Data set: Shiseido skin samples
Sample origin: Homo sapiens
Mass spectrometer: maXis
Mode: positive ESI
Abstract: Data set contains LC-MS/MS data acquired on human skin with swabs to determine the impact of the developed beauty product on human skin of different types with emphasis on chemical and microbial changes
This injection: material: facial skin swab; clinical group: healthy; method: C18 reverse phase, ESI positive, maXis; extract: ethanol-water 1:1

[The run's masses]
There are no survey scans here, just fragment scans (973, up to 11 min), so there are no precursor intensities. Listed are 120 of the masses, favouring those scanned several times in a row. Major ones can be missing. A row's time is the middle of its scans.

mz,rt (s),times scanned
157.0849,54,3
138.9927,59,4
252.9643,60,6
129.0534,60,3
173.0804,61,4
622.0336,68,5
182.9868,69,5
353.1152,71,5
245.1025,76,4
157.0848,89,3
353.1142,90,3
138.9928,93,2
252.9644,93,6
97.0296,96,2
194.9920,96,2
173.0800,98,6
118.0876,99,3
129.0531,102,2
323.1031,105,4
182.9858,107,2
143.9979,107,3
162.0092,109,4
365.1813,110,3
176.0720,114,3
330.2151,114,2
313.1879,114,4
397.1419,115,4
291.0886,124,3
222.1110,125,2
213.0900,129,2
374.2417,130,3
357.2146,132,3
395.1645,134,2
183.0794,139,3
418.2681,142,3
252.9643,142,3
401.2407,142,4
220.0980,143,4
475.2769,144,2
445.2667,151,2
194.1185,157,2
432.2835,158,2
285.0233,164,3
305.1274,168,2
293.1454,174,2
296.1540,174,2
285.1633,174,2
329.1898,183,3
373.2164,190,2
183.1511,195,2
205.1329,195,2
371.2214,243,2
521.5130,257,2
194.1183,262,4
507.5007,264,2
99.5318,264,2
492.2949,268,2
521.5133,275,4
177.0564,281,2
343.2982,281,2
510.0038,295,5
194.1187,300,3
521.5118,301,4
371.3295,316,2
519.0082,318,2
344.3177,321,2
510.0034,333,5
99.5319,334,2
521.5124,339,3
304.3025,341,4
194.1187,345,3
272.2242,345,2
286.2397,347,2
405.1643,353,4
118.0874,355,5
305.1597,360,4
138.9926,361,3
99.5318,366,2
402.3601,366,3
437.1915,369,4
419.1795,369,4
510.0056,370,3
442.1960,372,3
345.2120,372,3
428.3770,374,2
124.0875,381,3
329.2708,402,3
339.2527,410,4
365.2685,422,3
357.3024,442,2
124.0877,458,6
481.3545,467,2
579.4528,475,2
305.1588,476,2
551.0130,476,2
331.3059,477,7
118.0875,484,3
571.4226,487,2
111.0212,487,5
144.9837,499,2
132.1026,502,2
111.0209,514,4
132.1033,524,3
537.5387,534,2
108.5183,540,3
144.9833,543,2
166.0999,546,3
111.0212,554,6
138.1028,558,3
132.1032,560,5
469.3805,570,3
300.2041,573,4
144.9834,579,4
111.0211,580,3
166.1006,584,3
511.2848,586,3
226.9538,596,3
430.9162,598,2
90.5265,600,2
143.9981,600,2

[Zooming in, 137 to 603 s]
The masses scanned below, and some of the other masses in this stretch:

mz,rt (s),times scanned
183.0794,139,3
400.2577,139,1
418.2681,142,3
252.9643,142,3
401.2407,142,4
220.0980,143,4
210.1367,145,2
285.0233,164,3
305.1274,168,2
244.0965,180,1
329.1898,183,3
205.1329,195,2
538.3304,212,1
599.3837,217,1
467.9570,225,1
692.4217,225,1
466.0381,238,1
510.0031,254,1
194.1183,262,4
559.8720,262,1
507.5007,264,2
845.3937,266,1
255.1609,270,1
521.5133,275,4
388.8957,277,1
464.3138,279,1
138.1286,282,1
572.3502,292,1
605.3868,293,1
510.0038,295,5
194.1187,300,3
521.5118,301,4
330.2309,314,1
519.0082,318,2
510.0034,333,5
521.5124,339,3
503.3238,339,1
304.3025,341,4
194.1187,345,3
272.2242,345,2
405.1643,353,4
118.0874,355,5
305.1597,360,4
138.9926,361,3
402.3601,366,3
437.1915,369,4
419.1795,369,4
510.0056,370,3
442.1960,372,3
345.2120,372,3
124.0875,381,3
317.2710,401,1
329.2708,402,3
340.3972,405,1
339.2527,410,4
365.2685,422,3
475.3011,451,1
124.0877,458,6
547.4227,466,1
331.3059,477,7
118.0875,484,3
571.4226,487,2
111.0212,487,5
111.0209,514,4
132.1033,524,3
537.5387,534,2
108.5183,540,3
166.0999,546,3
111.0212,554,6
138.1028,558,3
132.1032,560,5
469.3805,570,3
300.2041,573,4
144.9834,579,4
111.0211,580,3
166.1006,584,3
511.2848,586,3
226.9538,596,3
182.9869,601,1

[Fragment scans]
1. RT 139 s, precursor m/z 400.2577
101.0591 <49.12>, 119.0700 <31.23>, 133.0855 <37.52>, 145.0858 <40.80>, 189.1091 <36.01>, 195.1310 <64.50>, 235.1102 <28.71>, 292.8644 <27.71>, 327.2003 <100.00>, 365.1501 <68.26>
Ion formula probably C17H38NO9+. Another ion of the same compound would help confirm this. Some main peaks are unassigned, so the spectrum may be mixed.

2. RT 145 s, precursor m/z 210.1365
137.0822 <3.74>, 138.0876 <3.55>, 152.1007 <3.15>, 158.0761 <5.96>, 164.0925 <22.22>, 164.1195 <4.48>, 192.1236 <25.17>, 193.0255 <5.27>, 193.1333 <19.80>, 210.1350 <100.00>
[M+H]+ of C9H15N5O; a weak lead is minoxidil, N=c1nc(N2CCCCC2)cc(N)n1O or something close to it. (p = 0.57). Likely class: Organonitrogen compounds.
Peak formulas, by exact mass: m/z 210.1350 precursor; m/z 192.1236 C9H14N5+ (loss of H2O); m/z 164.0925 C7H10N5+ (loss of C2H6O); m/z 137.0822 C6H9N4+ (loss of C3H7NO)
Chance of each structure for C9H15N5O [M+H]+: minoxidil, N=c1nc(N2CCCCC2)cc(N)n1O: 48%; something else: 52%

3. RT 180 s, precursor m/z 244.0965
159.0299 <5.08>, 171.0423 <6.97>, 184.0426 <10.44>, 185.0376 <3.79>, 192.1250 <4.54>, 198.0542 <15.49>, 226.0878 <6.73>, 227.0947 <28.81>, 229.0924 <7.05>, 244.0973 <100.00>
Losses from the precursor: H2O to 226.0878, C2H6O to 198.0542.

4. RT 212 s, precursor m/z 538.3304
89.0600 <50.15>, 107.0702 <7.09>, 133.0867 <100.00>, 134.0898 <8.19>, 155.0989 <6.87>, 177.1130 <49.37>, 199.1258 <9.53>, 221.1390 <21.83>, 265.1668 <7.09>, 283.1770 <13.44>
Small ions: 89.0600 C4H9O2+.

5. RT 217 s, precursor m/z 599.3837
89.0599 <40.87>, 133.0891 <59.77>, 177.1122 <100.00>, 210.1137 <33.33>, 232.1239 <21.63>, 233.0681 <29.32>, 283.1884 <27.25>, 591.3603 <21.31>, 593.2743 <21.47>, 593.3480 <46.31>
Small ions: 89.0599 C4H9O2+.

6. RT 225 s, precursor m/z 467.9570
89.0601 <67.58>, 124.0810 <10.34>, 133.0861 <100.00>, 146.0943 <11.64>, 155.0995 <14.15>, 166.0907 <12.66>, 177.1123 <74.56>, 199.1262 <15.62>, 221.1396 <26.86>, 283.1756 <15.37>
Small ions: 89.0601 C4H9O2+.

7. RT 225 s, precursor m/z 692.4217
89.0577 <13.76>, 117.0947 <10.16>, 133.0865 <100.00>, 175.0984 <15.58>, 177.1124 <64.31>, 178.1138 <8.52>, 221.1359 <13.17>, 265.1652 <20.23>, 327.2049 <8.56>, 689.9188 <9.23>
Ion formula probably C34H62NO13+. (p = 0.68).
Peak formulas, by exact mass: m/z 265.1652 C12H25O6+; m/z 177.1124 C8H17O4+; m/z 175.0984 C8H15O4+; m/z 133.0865 C6H13O3+

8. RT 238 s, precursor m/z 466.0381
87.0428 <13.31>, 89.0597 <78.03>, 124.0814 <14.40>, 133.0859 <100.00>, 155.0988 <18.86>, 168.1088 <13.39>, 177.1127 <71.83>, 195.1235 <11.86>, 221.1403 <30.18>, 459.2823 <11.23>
Small ions: 89.0597 C4H9O2+, 87.0428 C4H7O2+.

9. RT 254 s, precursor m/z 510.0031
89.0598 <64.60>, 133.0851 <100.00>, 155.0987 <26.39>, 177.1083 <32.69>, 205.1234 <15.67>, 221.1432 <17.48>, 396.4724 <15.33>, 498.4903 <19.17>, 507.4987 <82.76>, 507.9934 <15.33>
Small ions: 89.0598 C4H9O2+.

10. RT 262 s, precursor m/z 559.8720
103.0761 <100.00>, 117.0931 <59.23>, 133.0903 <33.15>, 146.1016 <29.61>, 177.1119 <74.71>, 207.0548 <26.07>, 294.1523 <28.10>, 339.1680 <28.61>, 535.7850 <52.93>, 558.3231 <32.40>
Unassigned.

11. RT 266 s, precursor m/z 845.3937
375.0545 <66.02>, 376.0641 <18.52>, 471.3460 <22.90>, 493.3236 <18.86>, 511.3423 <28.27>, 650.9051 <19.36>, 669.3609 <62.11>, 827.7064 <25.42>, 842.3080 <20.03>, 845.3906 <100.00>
Ion formula probably C42H62NaO16+. (p = 0.72).
Peak formulas, by exact mass: m/z 845.3906 precursor; m/z 669.3609 C36H54NaO10+; m/z 493.3236 C30H46NaO4+

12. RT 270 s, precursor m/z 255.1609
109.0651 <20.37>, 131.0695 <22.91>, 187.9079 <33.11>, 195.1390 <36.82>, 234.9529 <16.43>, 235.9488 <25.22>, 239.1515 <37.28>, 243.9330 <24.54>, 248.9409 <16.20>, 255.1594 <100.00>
The ion is C14H23O4+. A better scan would help confirm this.

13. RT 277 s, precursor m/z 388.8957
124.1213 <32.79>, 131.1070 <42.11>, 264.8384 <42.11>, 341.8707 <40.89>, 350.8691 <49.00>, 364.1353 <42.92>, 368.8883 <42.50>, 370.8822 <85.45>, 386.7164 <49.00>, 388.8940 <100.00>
Losses from the precursor: H2O to 370.8822, HF to 368.8883.

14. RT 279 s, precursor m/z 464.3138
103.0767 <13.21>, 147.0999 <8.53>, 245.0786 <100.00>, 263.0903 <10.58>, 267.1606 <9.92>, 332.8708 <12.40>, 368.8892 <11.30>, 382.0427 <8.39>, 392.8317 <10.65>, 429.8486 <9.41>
Ranked ion formulas (unconfirmed): C23H47NO6P+ 0.16.

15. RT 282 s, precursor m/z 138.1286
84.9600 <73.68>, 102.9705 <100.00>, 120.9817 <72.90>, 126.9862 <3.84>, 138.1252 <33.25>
Ion formula probably C9H16N+. Some main peaks are unassigned, so the spectrum may be mixed.

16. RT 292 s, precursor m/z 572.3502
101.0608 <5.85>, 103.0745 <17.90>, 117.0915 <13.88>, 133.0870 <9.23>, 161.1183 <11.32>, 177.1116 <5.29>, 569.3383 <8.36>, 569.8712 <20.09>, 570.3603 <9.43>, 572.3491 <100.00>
Not annotated.

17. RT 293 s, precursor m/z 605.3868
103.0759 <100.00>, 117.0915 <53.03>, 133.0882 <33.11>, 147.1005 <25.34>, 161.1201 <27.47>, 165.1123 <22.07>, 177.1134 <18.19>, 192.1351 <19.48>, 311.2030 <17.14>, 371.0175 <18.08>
Unknown.

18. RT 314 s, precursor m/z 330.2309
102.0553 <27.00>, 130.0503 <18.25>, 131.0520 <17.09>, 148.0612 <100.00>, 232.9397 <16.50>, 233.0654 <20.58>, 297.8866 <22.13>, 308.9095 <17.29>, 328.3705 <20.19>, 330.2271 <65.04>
Ion formula probably C17H32NO5+. A better scan would help confirm this.

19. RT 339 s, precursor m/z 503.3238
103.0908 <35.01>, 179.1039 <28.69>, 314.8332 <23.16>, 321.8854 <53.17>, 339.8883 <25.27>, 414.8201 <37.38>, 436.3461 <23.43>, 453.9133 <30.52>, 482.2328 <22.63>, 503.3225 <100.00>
Ion formula probably C24H48NaO9+. Another ion of the same compound would help confirm this. Some main peaks are unassigned, so the spectrum may be mixed.

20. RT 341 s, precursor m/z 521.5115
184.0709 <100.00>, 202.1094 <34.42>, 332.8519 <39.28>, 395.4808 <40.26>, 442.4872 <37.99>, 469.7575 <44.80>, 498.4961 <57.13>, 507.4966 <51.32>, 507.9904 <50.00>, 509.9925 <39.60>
No annotation.

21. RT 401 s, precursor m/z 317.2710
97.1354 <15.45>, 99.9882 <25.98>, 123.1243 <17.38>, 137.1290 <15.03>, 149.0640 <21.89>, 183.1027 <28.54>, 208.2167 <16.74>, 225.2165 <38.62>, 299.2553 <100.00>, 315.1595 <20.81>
The ion is C18H37O4+. A better scan would help confirm this. Some main peaks are unassigned, so the spectrum may be mixed.

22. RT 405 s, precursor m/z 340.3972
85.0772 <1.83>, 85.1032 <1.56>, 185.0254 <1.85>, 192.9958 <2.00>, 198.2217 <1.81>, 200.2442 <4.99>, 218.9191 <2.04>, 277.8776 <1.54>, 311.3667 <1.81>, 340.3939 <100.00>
Ion formula probably C23H50N+. A better scan would help confirm this.

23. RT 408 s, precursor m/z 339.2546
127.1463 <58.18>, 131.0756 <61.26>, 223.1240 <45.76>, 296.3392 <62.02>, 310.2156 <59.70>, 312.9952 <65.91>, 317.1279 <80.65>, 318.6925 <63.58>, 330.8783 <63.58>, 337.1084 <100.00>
The ion is C18H36NaO4+. Another ion of the same compound would help confirm this. Some main peaks are unassigned, so the spectrum may be mixed.

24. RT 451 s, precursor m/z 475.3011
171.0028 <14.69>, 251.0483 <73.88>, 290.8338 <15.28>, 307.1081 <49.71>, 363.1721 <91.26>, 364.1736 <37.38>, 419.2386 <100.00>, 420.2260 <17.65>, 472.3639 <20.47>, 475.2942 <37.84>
Ion formula probably C28H44O4P+. (p = 0.59).
Peak formulas, by exact mass: m/z 475.2942 precursor; m/z 419.2386 C24H36O4P+ (loss of C4H8); m/z 363.1721 C20H28O4P+; m/z 307.1081 C16H20O4P+
Chance of each structure for C28H43O4P [M+H]+: bis(2,4-ditert-butylphenyl) hydrogen phosphate, CC(C)(C)c1ccc(OP(=O)(O)Oc2ccc(C(C)(C)C)cc2C(C)(C)C)c(C(C)(C)C)c1: 47%; something else: 53%

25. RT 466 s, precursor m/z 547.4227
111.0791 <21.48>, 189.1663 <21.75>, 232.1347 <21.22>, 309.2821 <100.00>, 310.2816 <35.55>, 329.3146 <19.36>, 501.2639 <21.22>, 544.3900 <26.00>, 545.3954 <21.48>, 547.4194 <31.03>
Ion formula probably C30H59O8+. Another ion of the same compound would help confirm this.

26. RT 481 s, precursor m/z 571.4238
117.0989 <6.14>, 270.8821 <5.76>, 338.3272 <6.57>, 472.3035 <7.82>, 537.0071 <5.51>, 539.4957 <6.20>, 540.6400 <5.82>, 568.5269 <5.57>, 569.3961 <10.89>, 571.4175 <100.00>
Ion formula probably C30H60NaO8+. Another ion of the same compound would help confirm this.

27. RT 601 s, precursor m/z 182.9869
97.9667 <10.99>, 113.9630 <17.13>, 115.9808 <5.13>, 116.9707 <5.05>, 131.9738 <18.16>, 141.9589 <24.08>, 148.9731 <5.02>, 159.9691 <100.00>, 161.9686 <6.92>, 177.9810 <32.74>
Likely inorganic or metal-containing ion. (p = 0.80)

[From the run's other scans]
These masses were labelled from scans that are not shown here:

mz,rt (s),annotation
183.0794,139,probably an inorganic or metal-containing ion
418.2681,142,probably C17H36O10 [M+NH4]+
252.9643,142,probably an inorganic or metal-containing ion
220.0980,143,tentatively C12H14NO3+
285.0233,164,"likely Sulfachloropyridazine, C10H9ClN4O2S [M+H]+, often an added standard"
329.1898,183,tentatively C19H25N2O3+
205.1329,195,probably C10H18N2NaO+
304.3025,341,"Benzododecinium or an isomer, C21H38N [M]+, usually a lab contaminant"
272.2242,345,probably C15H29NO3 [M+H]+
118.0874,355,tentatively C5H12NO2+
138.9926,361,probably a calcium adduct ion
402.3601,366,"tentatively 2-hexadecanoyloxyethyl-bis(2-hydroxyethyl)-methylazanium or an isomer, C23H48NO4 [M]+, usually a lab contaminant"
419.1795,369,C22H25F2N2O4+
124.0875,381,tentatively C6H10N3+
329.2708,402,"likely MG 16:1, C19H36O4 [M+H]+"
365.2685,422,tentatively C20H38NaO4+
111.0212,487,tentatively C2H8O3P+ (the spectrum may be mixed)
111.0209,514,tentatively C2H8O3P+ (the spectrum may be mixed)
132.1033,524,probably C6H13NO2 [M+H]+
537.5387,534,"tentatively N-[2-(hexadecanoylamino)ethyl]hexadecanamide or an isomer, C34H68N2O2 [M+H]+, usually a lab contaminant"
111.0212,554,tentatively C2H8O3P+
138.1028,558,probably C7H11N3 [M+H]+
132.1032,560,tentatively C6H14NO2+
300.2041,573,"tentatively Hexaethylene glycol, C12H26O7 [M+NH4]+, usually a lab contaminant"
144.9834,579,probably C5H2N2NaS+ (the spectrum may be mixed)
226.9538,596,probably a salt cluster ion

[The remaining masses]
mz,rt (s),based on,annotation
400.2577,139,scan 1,tentatively C17H38NO9+ (the spectrum may be mixed)
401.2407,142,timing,probably [M+H]+ of the molecule that gives 418.2681 (C17H36O10)
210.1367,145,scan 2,"tentatively minoxidil or an isomer, C9H15N5O [M+H]+"
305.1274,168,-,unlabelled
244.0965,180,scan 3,unlabelled
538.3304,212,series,"likely an ethoxylated polymer, one of a series 44.026 Da apart in neutral mass"
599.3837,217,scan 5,unlabelled
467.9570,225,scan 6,unlabelled
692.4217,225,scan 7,tentatively C34H62NO13+
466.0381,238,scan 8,unlabelled
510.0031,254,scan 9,unlabelled
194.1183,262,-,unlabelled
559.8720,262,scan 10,unlabelled
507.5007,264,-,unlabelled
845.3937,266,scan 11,tentatively C42H62NaO16+
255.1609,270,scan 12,probably C14H23O4+
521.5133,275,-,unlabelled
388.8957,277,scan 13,unlabelled
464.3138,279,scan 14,unlabelled
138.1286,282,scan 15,tentatively C9H16N+ (the spectrum may be mixed)
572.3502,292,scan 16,unlabelled
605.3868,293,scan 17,unlabelled
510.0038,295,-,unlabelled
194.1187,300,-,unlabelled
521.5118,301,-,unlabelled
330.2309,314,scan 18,tentatively C17H32NO5+
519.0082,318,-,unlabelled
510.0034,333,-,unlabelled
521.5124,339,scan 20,unlabelled
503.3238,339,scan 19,tentatively C24H48NaO9+ (the spectrum may be mixed)
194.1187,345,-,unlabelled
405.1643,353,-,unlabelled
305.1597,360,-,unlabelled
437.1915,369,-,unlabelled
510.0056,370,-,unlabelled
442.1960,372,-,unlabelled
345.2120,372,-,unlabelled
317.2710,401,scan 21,probably C18H37O4+ (the spectrum may be mixed)
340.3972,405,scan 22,tentatively C23H50N+
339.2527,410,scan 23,probably C18H36NaO4+ (the spectrum may be mixed)
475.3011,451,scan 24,tentatively C28H44O4P+
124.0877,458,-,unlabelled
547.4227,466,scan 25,tentatively C30H59O8+
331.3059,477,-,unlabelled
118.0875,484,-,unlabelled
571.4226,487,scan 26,tentatively C30H60NaO8+
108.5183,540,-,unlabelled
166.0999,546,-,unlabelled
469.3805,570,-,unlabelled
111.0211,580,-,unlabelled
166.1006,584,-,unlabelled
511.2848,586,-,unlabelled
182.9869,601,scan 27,probably an inorganic or metal-containing ion

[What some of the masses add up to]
- At 142 s, 2 masses probably come from one molecule, C17H36O10: 418.2681 [M+NH4]+ and 401.2407 [M+H]+.